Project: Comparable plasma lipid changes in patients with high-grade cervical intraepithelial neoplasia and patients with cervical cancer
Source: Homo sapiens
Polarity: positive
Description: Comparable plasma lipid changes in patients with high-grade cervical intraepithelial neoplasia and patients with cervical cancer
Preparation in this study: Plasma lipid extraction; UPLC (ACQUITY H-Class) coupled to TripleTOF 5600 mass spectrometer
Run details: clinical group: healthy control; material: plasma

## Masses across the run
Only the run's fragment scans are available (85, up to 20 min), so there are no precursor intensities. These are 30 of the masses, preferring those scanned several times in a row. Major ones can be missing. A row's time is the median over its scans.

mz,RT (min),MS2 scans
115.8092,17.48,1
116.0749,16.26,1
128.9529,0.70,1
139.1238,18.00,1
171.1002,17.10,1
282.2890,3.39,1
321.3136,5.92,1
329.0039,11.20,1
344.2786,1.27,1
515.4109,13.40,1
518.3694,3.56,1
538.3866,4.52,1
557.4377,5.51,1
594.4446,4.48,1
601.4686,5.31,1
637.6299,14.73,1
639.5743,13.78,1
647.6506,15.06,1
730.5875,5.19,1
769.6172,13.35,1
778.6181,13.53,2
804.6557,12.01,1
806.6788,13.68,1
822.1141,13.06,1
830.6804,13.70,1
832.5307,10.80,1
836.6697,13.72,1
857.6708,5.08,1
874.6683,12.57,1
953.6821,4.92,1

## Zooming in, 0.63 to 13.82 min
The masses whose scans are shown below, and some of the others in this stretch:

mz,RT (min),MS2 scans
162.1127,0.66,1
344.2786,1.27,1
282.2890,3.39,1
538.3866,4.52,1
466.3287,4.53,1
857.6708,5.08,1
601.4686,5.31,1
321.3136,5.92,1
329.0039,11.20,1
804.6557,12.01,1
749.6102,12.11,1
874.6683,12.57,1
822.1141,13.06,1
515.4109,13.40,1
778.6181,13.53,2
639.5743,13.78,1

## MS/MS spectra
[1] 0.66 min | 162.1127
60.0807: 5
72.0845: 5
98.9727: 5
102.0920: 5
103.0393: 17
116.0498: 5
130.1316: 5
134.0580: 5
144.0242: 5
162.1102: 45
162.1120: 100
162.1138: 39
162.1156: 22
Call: Composition C7H16NO3+; not identified further.

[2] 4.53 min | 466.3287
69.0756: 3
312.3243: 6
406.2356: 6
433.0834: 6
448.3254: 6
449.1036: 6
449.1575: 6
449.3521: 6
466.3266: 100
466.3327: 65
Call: Tentative composition C23H49NO6P+. A better scan would help confirm this.

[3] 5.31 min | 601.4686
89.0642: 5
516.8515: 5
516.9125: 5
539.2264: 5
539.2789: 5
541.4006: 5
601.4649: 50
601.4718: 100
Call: Tentative composition C33H66N2O5P+. This ion alone may not settle the call.

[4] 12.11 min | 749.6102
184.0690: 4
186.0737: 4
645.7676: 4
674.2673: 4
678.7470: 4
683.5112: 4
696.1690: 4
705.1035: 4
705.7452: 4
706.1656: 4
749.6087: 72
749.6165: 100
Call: Tentative composition C41H86N2O7P+. A better scan would help confirm this.

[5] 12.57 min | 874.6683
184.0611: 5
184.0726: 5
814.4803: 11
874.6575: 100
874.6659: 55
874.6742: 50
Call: Tentative composition C52H93NO7P+. Estimated probability 0.64.
Fragment ions:
184.0611 C8H10NO4+
184.0726 C5H15NO4P+
874.6659 C52H93NO7P+ (precursor)
874.6742 C52H93NO7P+ (precursor)

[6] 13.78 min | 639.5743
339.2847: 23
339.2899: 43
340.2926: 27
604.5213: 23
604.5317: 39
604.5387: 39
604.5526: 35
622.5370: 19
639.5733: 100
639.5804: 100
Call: Tentative composition C39H76NO5+. What was isolated is the M+1 isotope of that ion. Estimated probability 0.73.

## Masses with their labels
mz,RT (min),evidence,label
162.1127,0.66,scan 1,probably C7H16NO3+
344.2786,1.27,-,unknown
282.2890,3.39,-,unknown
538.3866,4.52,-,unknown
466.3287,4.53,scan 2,tentatively C23H49NO6P+
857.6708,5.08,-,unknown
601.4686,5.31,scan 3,tentatively C33H66N2O5P+
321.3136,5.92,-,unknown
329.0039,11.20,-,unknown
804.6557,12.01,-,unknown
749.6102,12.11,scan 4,tentatively C41H86N2O7P+
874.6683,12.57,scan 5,tentatively C52H93NO7P+
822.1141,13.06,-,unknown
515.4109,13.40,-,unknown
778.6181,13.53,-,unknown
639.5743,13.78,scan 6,perhaps an isotope peak of C39H76NO5+